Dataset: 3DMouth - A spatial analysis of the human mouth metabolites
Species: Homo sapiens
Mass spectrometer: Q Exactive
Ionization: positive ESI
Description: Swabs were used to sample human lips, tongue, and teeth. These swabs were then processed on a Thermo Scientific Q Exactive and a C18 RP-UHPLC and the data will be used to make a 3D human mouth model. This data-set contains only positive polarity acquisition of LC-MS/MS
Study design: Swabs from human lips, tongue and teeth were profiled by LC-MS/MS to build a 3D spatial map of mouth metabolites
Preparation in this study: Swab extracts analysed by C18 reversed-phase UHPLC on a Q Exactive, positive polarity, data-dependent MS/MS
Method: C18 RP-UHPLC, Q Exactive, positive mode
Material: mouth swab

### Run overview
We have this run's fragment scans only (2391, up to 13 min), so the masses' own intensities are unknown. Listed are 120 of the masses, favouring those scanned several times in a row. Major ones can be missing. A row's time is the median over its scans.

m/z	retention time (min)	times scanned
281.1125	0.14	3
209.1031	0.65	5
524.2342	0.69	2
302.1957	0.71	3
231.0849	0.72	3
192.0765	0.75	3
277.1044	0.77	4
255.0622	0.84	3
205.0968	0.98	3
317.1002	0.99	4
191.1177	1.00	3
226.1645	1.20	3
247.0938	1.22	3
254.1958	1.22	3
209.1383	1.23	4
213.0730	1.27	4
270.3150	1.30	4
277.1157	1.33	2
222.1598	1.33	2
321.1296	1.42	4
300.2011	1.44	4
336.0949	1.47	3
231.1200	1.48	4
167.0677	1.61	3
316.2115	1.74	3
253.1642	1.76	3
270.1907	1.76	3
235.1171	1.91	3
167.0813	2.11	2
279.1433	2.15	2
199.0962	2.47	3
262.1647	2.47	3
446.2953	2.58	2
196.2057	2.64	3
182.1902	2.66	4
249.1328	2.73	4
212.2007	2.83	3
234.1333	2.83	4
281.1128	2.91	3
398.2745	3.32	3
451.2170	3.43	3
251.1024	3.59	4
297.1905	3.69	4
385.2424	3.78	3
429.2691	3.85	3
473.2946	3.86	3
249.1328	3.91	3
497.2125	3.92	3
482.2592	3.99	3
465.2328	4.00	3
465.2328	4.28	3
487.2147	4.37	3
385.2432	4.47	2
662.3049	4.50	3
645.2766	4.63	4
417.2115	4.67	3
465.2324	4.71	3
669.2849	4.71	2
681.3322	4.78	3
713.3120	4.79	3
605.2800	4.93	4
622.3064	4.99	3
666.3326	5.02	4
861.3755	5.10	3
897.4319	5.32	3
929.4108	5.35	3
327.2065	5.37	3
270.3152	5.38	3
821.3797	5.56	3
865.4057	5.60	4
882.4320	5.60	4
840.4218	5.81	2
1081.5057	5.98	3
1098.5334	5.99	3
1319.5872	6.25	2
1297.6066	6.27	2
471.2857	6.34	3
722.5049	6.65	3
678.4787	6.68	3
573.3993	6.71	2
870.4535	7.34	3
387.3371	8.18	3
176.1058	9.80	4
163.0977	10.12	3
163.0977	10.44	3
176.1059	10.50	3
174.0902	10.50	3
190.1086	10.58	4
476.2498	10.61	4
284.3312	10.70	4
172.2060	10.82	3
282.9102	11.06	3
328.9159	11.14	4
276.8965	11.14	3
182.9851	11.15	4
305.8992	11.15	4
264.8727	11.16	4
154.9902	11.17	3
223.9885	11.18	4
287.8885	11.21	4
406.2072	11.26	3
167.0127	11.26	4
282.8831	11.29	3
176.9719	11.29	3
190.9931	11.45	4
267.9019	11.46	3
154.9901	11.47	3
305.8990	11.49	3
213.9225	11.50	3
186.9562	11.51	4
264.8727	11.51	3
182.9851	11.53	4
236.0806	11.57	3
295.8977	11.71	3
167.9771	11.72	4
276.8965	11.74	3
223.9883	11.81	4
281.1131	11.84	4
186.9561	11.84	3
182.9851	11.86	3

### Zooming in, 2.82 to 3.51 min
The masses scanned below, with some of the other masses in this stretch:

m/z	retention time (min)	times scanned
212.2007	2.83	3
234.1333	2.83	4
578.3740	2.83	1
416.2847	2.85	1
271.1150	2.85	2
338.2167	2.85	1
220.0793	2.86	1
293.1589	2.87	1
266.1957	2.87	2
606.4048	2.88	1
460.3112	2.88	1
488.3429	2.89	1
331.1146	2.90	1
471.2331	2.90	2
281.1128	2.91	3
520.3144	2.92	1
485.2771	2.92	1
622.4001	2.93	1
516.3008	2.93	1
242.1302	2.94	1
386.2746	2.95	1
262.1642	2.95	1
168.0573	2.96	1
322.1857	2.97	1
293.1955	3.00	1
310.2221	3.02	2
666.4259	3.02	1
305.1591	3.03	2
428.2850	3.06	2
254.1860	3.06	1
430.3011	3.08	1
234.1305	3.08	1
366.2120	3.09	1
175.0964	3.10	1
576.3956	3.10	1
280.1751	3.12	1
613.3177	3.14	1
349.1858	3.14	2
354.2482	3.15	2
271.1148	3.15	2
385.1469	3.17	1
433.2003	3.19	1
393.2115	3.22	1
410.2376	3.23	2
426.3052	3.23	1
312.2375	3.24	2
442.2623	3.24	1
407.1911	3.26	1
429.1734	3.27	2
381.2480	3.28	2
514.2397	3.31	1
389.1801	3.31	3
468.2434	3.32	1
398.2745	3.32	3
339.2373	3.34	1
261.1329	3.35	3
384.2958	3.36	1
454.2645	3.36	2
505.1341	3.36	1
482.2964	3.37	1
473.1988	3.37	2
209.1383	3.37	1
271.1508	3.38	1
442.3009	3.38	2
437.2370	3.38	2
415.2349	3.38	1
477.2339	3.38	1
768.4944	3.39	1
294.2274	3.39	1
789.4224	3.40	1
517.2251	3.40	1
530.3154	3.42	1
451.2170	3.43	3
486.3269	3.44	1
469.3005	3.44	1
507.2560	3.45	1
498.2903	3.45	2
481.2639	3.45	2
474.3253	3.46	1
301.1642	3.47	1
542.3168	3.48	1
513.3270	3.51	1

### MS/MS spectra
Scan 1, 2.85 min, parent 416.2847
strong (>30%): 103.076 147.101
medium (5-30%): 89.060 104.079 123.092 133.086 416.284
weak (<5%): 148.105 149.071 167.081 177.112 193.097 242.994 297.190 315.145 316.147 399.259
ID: Likely COCCOCCOCCOCCOCCOCCOCCOCCOC (C18H38O9, [M+NH4]+).
Candidates for C18H38O9 [M+NH4]+, with the chance of each:
COCCOCCOCCOCCOCCOCCOCCOCCOC 0.78
not listed 0.22
Peak formulas, by exact mass:
416.284 C18H42NO9+ precursor
147.101 C7H15O3+
133.086 C6H13O3+
103.076 C5H11O2+
89.060 C4H9O2+

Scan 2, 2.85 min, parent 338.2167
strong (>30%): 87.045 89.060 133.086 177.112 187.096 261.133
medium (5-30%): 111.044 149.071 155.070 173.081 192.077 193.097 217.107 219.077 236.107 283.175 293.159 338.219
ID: Tentative composition C15H32NO7+. Another ion of the same compound would help confirm this.
Peak formulas, by exact mass:
338.219 C15H32NO7+ precursor
293.159 C13H25O7+
283.175 C12H27O7+
261.133 C12H21O6+
177.112 C8H17O4+
133.086 C6H13O3+
111.044 C6H7O2+
89.060 C4H9O2+
87.045 C4H7O2+

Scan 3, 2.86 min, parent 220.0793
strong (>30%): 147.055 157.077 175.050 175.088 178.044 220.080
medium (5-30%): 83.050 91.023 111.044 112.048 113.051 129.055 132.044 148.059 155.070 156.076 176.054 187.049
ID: Tentative composition C11H11N2O3+. The selected precursor is its M+1 isotope peak.

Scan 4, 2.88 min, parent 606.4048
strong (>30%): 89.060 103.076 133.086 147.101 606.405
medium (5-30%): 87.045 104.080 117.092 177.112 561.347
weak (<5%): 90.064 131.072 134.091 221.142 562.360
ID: Likely formula C27H56O13 ([M+NH4]+, ion C27H60NO13+).
Candidates for C27H56O13 [M+NH4]+, with the chance of each:
CCOCCOCCOCCOCCOCCOCCOCCOCCOCCOCCOCCOCCOC 0.40
CCCOCCOCCOCCOCCOCCOCCOCCOCCOCCOCCOCCOCCO 0.06
not listed 0.54
Peak formulas, by exact mass:
606.405 C27H60NO13+ precursor
561.347 C25H53O13+
177.112 C8H17O4+
147.101 C7H15O3+
133.086 C6H13O3+
131.072 C6H11O3+
117.092 C6H13O2+
103.076 C5H11O2+
89.060 C4H9O2+
87.045 C4H7O2+

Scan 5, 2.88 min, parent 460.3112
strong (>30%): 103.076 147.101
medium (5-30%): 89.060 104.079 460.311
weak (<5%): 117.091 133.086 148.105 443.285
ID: Likely COCCOCCOCCOCCOCCOCCOCCOCCOCCOC (C20H42O10, [M+NH4]+).
Candidates for C20H42O10 [M+NH4]+, with the chance of each:
COCCOCCOCCOCCOCCOCCOCCOCCOCCOC 0.74
not listed 0.26
Peak formulas, by exact mass:
460.311 C20H46NO10+ precursor
147.101 C7H15O3+
133.086 C6H13O3+
103.076 C5H11O2+
89.060 C4H9O2+

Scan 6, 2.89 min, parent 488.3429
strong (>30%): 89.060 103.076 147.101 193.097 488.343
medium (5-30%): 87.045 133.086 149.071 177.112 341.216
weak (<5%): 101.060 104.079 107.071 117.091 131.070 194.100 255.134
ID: Ion formula C22H50NO10+; adduct and structure open. Class: Organooxygen compounds. A better scan would help confirm this.
Peak formulas, by exact mass:
488.343 C22H50NO10+ precursor
341.216 C15H33O8+
177.112 C8H17O4+
147.101 C7H15O3+
133.086 C6H13O3+
103.076 C5H11O2+
89.060 C4H9O2+
87.045 C4H7O2+

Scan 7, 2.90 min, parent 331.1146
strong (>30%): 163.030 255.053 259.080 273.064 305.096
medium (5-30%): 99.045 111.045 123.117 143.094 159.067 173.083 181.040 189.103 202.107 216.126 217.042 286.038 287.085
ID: Not annotated.

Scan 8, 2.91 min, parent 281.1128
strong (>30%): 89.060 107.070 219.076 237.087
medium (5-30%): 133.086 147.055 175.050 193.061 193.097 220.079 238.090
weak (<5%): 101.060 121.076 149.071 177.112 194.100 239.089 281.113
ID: Tentative composition C13H17N2O5+. A better scan would help confirm this.
Candidates for C13H18N2O6 [M+H-H2O]+, with the chance of each:
Cc1ccc(NC(=O)OCCO)cc1NC(=O)OCCO 0.21
not listed 0.79
Peak formulas, by exact mass:
281.113 C13H17N2O5+ precursor
237.087 C11H13N2O4+
219.076 C11H11N2O3+
193.097 C10H13N2O2+
193.061 C9H9N2O3+
175.050 C9H7N2O2+
149.071 C8H9N2O+
147.055 C8H7N2O+
133.086 C6H13O3+
107.070 C4H11O3+
89.060 C4H9O2+

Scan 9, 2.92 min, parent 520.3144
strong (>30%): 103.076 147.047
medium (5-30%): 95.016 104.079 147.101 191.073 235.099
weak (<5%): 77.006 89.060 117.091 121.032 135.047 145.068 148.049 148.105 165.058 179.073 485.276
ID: Tentative composition C22H50NO10S+.
Peak formulas, by exact mass:
191.073 C8H15O3S+
179.073 C7H15O3S+
165.058 C6H13O3S+
147.101 C7H15O3+
147.047 C6H11O2S+
135.047 C5H11O2S+
103.076 C5H11O2+
95.016 C2H7O2S+

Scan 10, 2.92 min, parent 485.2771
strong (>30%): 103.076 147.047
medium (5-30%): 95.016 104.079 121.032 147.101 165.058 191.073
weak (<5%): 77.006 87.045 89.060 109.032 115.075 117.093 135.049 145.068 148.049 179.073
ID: Ranked ion formulas (unconfirmed): C22H45O9S+ 0.31; C26H45O4S2+ 0.14.

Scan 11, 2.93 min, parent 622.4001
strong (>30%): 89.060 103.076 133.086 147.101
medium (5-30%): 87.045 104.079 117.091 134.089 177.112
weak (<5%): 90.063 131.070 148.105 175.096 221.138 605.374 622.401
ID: [M+NH4]+ of C27H56O14; best candidate, uncertain: COCCOCCOCCOCCOCCOCCOCCOCCOCCOCCOCCOCCOCCO. Class: Organooxygen compounds.
Candidates for C27H56O14 [M+NH4]+, with the chance of each:
COCCOCCOCCOCCOCCOCCOCCOCCOCCOCCOCCOCCOCCO 0.65
not listed 0.35
Peak formulas, by exact mass:
622.401 C27H60NO14+ precursor
605.374 C27H57O14+
177.112 C8H17O4+
147.101 C7H15O3+
133.086 C6H13O3+
131.070 C6H11O3+
117.091 C6H13O2+
103.076 C5H11O2+
89.060 C4H9O2+
87.045 C4H7O2+

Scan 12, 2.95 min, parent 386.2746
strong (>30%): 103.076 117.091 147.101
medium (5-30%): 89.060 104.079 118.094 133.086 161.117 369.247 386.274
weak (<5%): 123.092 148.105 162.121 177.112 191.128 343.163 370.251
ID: [M+NH4]+ of C17H36O8; a weak lead is 1,3-bis[2-[2-(2-methoxyethoxy)ethoxy]ethoxy]propane, COCCOCCOCCOCCCOCCOCCOCCOC or something close to it.
Peak formulas, by exact mass:
386.274 C17H40NO8+ precursor
369.247 C17H37O8+
161.117 C8H17O3+
147.101 C7H15O3+
133.086 C6H13O3+
117.091 C6H13O2+
103.076 C5H11O2+
89.060 C4H9O2+

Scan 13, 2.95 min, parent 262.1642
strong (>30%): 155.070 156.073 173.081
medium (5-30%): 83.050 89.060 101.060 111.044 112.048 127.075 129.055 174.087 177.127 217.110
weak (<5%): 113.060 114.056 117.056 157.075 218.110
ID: Tentative composition C12H24NO5+. A better scan would help confirm this.

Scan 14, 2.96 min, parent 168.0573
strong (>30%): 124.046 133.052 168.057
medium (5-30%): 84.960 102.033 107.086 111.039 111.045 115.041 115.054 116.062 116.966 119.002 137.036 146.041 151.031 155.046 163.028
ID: Tentative composition C9H11ClN+. Possibly formed in the source. Some main peaks are unassigned, so the spectrum may be mixed.

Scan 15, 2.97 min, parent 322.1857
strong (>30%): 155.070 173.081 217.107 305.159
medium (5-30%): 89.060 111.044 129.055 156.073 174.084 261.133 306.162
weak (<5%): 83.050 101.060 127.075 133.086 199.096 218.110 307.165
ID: [M+NH4]+ of C14H24O7; best candidate, uncertain: 1,4,7,10,13-pentaoxacyclononadecane-14,19-dione, O=C1CCCCC(=O)OCCOCCOCCOCCO1.
Candidates for C14H24O7 [M+NH4]+, with the chance of each:
1,4,7,10,13-pentaoxacyclononadecane-14,19-dione, O=C1CCCCC(=O)OCCOCCOCCOCCO1 0.52
not listed 0.48
Peak formulas, by exact mass:
305.159 C14H25O7+
261.133 C12H21O6+
217.107 C10H17O5+
129.055 C6H9O3+
111.044 C6H7O2+
89.060 C4H9O2+
83.050 C5H7O+

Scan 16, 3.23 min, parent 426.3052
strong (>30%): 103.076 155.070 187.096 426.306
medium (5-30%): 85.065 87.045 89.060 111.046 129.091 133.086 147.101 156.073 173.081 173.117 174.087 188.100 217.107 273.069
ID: By mass alone: 89.060 C4H9O2+, 87.045 C4H7O2+. Often a marker: 89.060 (polyethylene glycol unit); isomers are possible.

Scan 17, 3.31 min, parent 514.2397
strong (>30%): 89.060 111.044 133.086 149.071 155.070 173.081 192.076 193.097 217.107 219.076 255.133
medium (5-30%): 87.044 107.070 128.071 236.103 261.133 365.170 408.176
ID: Likely formula C23H35N3O10 ([M+H]+, ion C23H36N3O10+).
Peak formulas, by exact mass:
408.176 C19H26N3O7+
365.170 C18H25N2O6+
261.133 C12H21O6+
255.133 C12H19N2O4+
236.103 C11H14N3O3+
219.076 C11H11N2O3+
217.107 C10H17O5+
193.097 C10H13N2O2+
192.076 C9H10N3O2+
149.071 C8H9N2O+
133.086 C6H13O3+
128.071 C6H10NO2+
111.044 C6H7O2+
107.070 C4H11O3+
89.060 C4H9O2+
87.044 C4H7O2+

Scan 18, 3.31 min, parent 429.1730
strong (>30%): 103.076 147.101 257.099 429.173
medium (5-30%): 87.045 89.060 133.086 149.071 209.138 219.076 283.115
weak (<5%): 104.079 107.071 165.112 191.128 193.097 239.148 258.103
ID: Likely formula C18H30O10 ([M+Na]+, ion C18H30NaO10+). A better scan would help confirm this.
Candidates for C18H30O10 [M+Na]+, with the chance of each:
O=C(O)CCCCC(=O)OCCOCCOCCOC(=O)CCCCC(=O)O 0.34
not listed 0.66
Peak formulas, by exact mass:
429.173 C18H30NaO10+ precursor
283.115 C12H20NaO6+
257.099 C10H18NaO6+
209.138 C9H21O5+
191.128 C9H19O4+
165.112 C7H17O4+
147.101 C7H15O3+
133.086 C6H13O3+
103.076 C5H11O2+
89.060 C4H9O2+
87.045 C4H7O2+

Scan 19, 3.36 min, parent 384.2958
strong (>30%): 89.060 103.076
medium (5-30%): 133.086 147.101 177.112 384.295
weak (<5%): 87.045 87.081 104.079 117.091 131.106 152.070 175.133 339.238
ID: Likely formula C18H38O7 ([M+NH4]+, ion C18H42NO7+). Class: Organooxygen compounds.
Candidates for C18H38O7 [M+NH4]+, with the chance of each:
CCCCCOCCOCCOCCOCCOCCOCCOC 0.18
CCC(C)COCCOCCOCCOCCOCCOCCOC 0.14
CC(C)OCCOCCOCCOCCOCCOCCOC(C)C 0.06
COCCOCCOCCOCCOCCOCCOCCC(C)C 0.05
not listed 0.57
Peak formulas, by exact mass:
384.295 C18H42NO7+ precursor
177.112 C8H17O4+
147.101 C7H15O3+
133.086 C6H13O3+
131.106 C7H15O2+
103.076 C5H11O2+
89.060 C4H9O2+
87.045 C4H7O2+

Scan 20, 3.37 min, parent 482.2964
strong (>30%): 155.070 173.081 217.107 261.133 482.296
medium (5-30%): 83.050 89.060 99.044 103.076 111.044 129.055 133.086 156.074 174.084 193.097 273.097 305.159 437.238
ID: Tentative composition C22H44NO10+.
Peak formulas, by exact mass:
482.296 C22H44NO10+ precursor
437.238 C20H37O10+
305.159 C14H25O7+
261.133 C12H21O6+
217.107 C10H17O5+
133.086 C6H13O3+
129.055 C6H9O3+
111.044 C6H7O2+
103.076 C5H11O2+
99.044 C5H7O2+
89.060 C4H9O2+
83.050 C5H7O+

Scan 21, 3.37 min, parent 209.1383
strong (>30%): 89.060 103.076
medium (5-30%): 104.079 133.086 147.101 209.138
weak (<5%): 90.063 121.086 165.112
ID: [M+H]+ of C9H20O5; a weak lead is COCCOCCOCCOCCO or something close to it. Class: Organooxygen compounds.
Candidates for C9H20O5 [M+H]+, with the chance of each:
COCCOCCOCCOCCO 0.50
not listed 0.50
Peak formulas, by exact mass:
209.138 C9H21O5+ precursor
147.101 C7H15O3+
133.086 C6H13O3+
103.076 C5H11O2+
89.060 C4H9O2+

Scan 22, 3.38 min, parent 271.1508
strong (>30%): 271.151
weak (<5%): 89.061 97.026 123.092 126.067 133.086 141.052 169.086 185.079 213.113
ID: Tentative composition C21H19+. Possibly formed in the source.

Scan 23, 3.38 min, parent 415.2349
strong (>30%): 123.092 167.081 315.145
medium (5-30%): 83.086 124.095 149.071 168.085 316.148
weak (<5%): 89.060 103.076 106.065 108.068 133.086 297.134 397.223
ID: Tentative composition C22H31N4O4+.
Peak formulas, by exact mass:
315.145 C16H19N4O3+
167.081 C8H11N2O2+
149.071 C8H9N2O+
123.092 C7H11N2+
83.086 C6H11+

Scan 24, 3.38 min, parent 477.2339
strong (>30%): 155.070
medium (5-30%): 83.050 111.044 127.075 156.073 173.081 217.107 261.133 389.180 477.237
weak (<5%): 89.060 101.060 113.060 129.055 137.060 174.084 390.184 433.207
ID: Likely formula C22H36O11 ([M+H]+, ion C22H37O11+).
Candidates for C22H36O11 [M+H]+, with the chance of each:
O=C1CCCCC(=O)OCCOCCOC(=O)CCCCC(=O)OCCOCCOCCO1 (in silico) 0.20
not listed 0.80
Peak formulas, by exact mass:
477.237 C22H37O11+ precursor
389.180 C18H29O9+
261.133 C12H21O6+
217.107 C10H17O5+
129.055 C6H9O3+
127.075 C7H11O2+
111.044 C6H7O2+
83.050 C5H7O+

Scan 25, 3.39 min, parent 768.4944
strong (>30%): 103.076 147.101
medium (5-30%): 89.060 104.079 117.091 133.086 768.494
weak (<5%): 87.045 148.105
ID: [M+NH4]+ of C34H70O17; best candidate, uncertain: COCCOCCOCCOCCOCCOCCOCCOCCOCCOCCOCCOCCOCCOCCOCCOCCOC.
Candidates for C34H70O17 [M+NH4]+, with the chance of each:
COCCOCCOCCOCCOCCOCCOCCOCCOCCOCCOCCOCCOCCOCCOCCOCCOC 0.64
not listed 0.36
Peak formulas, by exact mass:
768.494 C34H74NO17+ precursor
147.101 C7H15O3+
133.086 C6H13O3+
117.091 C6H13O2+
103.076 C5H11O2+
89.060 C4H9O2+

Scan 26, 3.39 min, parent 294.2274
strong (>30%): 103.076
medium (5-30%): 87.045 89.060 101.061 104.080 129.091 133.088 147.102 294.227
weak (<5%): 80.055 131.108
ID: Tentative composition C14H32NO5+.
Peak formulas, by exact mass:
294.227 C14H32NO5+ precursor
147.102 C7H15O3+
133.088 C6H13O3+
129.091 C7H13O2+
103.076 C5H11O2+
101.061 C5H9O2+
89.060 C4H9O2+
87.045 C4H7O2+

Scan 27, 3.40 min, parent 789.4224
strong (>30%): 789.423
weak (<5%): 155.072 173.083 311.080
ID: Comes out with scan 25, and together they fit one molecule, C34H70O17, as [M+NH4]+ there and [M+K]+ here. [M+K]+ of C34H70O17; best candidate, uncertain: COCCOCCOCCOCCOCCOCCOCCOCCOCCOCCOCCOCCOCCOCCOCCOCCOC. Another ion of the same compound would help confirm this.
Peak formulas, by exact mass:
789.423 C34H70KO17+ precursor
311.080 C14H15O8+

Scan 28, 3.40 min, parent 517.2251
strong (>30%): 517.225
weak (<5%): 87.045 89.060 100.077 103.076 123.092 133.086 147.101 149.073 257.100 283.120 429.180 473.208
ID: By mass alone: 89.060 C4H9O2+, 87.045 C4H7O2+. Often a marker: 89.060 (polyethylene glycol unit); isomers are possible. Ranked ion formulas (unconfirmed): C19H37N2O14+ 0.11.

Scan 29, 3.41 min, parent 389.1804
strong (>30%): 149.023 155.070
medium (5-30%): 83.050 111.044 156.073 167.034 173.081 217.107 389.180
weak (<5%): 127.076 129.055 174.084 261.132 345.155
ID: [M+H]+ of C18H28O9; best candidate, uncertain: 1,4,7,14,17-pentaoxacyclotricosane-8,13,18,23-tetrone, O=C1CCCCC(=O)OCCOC(=O)CCCCC(=O)OCCOCCO1.
Candidates for C18H28O9 [M+H]+, with the chance of each:
1,4,7,14,17-pentaoxacyclotricosane-8,13,18,23-tetrone, O=C1CCCCC(=O)OCCOC(=O)CCCCC(=O)OCCOCCO1 0.64
not listed 0.36
Peak formulas, by exact mass:
389.180 C18H29O9+ precursor
217.107 C10H17O5+
167.034 C8H7O4+
149.023 C8H5O3+
129.055 C6H9O3+
111.044 C6H7O2+
83.050 C5H7O+

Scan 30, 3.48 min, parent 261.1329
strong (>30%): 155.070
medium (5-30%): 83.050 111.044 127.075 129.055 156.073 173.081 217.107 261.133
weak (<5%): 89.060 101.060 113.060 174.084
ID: Ion formula C12H21O6+; adduct and structure open. Possibly formed in the source.
Peak formulas, by exact mass:
261.133 C12H21O6+ precursor
217.107 C10H17O5+
129.055 C6H9O3+
127.075 C7H11O2+
111.044 C6H7O2+
89.060 C4H9O2+
83.050 C5H7O+

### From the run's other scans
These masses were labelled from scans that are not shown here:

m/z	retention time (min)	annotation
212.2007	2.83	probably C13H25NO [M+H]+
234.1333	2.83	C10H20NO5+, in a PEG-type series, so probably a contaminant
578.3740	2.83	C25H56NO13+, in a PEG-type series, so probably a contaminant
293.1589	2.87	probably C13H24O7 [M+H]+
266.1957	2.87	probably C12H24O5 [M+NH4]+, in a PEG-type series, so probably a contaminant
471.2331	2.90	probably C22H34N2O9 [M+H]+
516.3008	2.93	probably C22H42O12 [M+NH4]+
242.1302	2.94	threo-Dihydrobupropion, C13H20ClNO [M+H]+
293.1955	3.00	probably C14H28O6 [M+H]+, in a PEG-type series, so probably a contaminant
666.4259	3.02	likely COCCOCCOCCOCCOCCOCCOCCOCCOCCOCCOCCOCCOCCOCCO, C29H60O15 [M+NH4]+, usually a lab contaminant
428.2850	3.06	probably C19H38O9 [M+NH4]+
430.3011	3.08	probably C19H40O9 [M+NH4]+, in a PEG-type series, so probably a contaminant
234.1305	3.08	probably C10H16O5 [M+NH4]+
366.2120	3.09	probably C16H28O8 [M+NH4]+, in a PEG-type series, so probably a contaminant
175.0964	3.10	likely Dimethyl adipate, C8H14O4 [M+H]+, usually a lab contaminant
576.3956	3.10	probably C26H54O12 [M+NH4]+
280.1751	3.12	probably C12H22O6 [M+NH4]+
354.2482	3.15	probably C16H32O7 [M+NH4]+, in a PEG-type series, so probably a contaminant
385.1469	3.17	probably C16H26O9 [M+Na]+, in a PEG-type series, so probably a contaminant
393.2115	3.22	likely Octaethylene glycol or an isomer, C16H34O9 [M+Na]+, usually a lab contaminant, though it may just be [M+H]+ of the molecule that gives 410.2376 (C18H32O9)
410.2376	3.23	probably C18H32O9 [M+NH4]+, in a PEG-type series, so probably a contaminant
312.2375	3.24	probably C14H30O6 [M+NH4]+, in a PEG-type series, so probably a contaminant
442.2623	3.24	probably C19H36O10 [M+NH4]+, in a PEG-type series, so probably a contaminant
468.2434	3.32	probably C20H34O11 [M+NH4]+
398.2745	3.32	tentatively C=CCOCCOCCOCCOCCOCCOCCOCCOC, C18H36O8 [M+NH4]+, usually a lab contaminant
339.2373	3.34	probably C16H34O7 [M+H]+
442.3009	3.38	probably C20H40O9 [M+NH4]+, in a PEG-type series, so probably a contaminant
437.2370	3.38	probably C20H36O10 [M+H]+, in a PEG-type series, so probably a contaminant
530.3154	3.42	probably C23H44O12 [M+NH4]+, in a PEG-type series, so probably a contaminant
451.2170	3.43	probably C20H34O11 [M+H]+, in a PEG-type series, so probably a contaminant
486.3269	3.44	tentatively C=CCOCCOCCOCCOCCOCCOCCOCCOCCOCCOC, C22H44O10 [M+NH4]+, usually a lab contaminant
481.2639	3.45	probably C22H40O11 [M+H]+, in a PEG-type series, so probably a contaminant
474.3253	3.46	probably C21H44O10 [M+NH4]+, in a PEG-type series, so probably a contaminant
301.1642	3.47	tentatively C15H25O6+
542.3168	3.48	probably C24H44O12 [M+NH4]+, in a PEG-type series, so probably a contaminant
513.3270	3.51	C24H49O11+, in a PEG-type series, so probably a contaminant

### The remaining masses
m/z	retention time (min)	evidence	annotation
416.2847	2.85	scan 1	likely COCCOCCOCCOCCOCCOCCOCCOCCOC, C18H38O9 [M+NH4]+, usually a lab contaminant
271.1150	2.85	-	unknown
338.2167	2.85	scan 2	tentatively C15H32NO7+
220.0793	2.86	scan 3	perhaps an isotope peak of C11H11N2O3+
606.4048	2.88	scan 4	probably C27H56O13 [M+NH4]+
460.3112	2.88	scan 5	likely COCCOCCOCCOCCOCCOCCOCCOCCOCCOC, C20H42O10 [M+NH4]+, usually a lab contaminant
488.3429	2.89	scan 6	probably C22H50NO10+
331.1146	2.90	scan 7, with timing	probably [M+K]+ of the molecule that gives 293.1589 (C13H24O7)
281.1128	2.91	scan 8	tentatively C13H17N2O5+
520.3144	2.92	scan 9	tentatively C22H50NO10S+, in a PEG-type series, so probably a contaminant
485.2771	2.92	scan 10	unknown
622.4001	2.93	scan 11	tentatively COCCOCCOCCOCCOCCOCCOCCOCCOCCOCCOCCOCCOCCO, C27H56O14 [M+NH4]+, usually a lab contaminant
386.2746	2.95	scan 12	tentatively 1,3-bis[2-[2-(2-methoxyethoxy)ethoxy]ethoxy]propane or an isomer, C17H36O8 [M+NH4]+, usually a lab contaminant
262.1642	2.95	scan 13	tentatively C12H24NO5+, in a PEG-type series, so probably a contaminant
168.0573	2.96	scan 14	tentatively C9H11ClN+ (the spectrum may be mixed)
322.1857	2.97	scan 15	tentatively 1,4,7,10,13-pentaoxacyclononadecane-14,19-dione, C14H24O7 [M+NH4]+, usually a lab contaminant
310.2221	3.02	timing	probably [M+NH4]+ of the molecule that gives 293.1955 (C14H28O6), in a PEG-type series, so probably a contaminant
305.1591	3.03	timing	probably [M+H]+ of the molecule that gives 322.1857 (C14H24O7), usually a lab contaminant
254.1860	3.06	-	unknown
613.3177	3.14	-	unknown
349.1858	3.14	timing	probably [2M+H]+ of the molecule that gives 175.0964 (likely Dimethyl adipate), usually a lab contaminant
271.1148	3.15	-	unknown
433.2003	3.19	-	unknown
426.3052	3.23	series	likely a PEG-type polymer or detergent, one of a series 44.026 Da apart in neutral mass
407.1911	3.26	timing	probably [M+H]+ of the molecule that gives 429.1734 (C18H30O10), in a PEG-type series, so probably a contaminant
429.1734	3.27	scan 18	probably C18H30O10 [M+Na]+, in a PEG-type series, so probably a contaminant
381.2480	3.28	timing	probably [M+H]+ of the molecule that gives 398.2745 (tentatively C=CCOCCOCCOCCOCCOCCOCCOCCOC), usually a lab contaminant
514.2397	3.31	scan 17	probably C23H35N3O10 [M+H]+
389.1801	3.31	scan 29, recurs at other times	tentatively 1,4,7,14,17-pentaoxacyclotricosane-8,13,18,23-tetrone, C18H28O9 [M+H]+, usually a lab contaminant (perhaps background, or a peak's tail)
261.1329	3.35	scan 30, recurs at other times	probably C12H21O6+ (perhaps background, or a peak's tail)
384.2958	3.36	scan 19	probably C18H38O7 [M+NH4]+
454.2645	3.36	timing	probably [M+NH4]+ of the molecule that gives 437.2370 (C20H36O10), in a PEG-type series, so probably a contaminant
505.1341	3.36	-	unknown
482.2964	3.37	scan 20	tentatively C22H44NO10+, in a PEG-type series, so probably a contaminant
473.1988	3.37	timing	probably [M+Na]+ of the molecule that gives 451.2170 (C20H34O11), in a PEG-type series, so probably a contaminant
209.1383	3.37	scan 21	tentatively COCCOCCOCCOCCO or an isomer, C9H20O5 [M+H]+, usually a lab contaminant
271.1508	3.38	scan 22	tentatively C21H19+
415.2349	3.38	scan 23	tentatively C22H31N4O4+
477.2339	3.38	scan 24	probably C22H36O11 [M+H]+
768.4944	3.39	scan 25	tentatively COCCOCCOCCOCCOCCOCCOCCOCCOCCOCCOCCOCCOCCOCCOCCOCCOC, C34H70O17 [M+NH4]+, usually a lab contaminant
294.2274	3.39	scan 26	tentatively C14H32NO5+, in a PEG-type series, so probably a contaminant
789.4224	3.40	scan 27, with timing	probably [M+K]+ of the molecule that gives 768.4944 (C34H70O17), usually a lab contaminant
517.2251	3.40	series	likely a PEG-type polymer or detergent, one of a series 44.026 Da apart in neutral mass
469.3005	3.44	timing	probably [M+H]+ of the molecule that gives 486.3269 (tentatively C=CCOCCOCCOCCOCCOCCOCCOCCOCCOCCOC), usually a lab contaminant
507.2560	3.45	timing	probably [M+K]+ of the molecule that gives 486.3269 (tentatively C=CCOCCOCCOCCOCCOCCOCCOCCOCCOCCOC), usually a lab contaminant
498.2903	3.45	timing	probably [M+NH4]+ of the molecule that gives 481.2639 (C22H40O11), in a PEG-type series, so probably a contaminant

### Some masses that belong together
- At 2.87 min, 2 masses probably come from one molecule, C13H24O7: 293.1589 [M+H]+ and 331.1146 [M+K]+.
- At 2.97 min, 2 masses probably come from one molecule, tentatively 1,4,7,10,13-pentaoxacyclononadecane-14,19-dione (C14H24O7), usually a lab contaminant: 322.1857 [M+NH4]+ and 305.1591 [M+H]+.
- At 3.00 min, 2 masses probably come from one molecule, C14H28O6, in a PEG-type series, so probably a contaminant: 293.1955 [M+H]+ and 310.2221 [M+NH4]+.
- At 3.10 min, 2 masses probably come from one molecule, likely Dimethyl adipate (C8H14O4), usually a lab contaminant: 175.0964 [M+H]+ and 349.1858 [2M+H]+.
- At 3.27 min, 2 masses probably come from one molecule, C18H30O10, in a PEG-type series, so probably a contaminant: 429.1734 [M+Na]+ and 407.1911 [M+H]+.
- At 3.32 min, 2 masses probably come from one molecule, tentatively C=CCOCCOCCOCCOCCOCCOCCOCCOC (C18H36O8), usually a lab contaminant: 398.2745 [M+NH4]+ and 381.2480 [M+H]+.
- At 3.38 min, 2 masses probably come from one molecule, C20H36O10, in a PEG-type series, so probably a contaminant: 437.2370 [M+H]+ and 454.2645 [M+NH4]+.
- At 3.39 min, 2 masses probably come from one molecule, tentatively COCCOCCOCCOCCOCCOCCOCCOCCOCCOCCOCCOCCOCCOCCOCCOCCOC (C34H70O17), usually a lab contaminant: 768.4944 [M+NH4]+ and 789.4224 [M+K]+.
- At 3.43 min, 2 masses probably come from one molecule, C20H34O11, in a PEG-type series, so probably a contaminant: 451.2170 [M+H]+ and 473.1988 [M+Na]+.
- At 3.44 min, 3 masses probably come from one molecule, tentatively C=CCOCCOCCOCCOCCOCCOCCOCCOCCOCCOC (C22H44O10), usually a lab contaminant: 486.3269 [M+NH4]+, 469.3005 [M+H]+ and 507.2560 [M+K]+.
- At 3.45 min, 2 masses probably come from one molecule, C22H40O11, in a PEG-type series, so probably a contaminant: 481.2639 [M+H]+ and 498.2903 [M+NH4]+.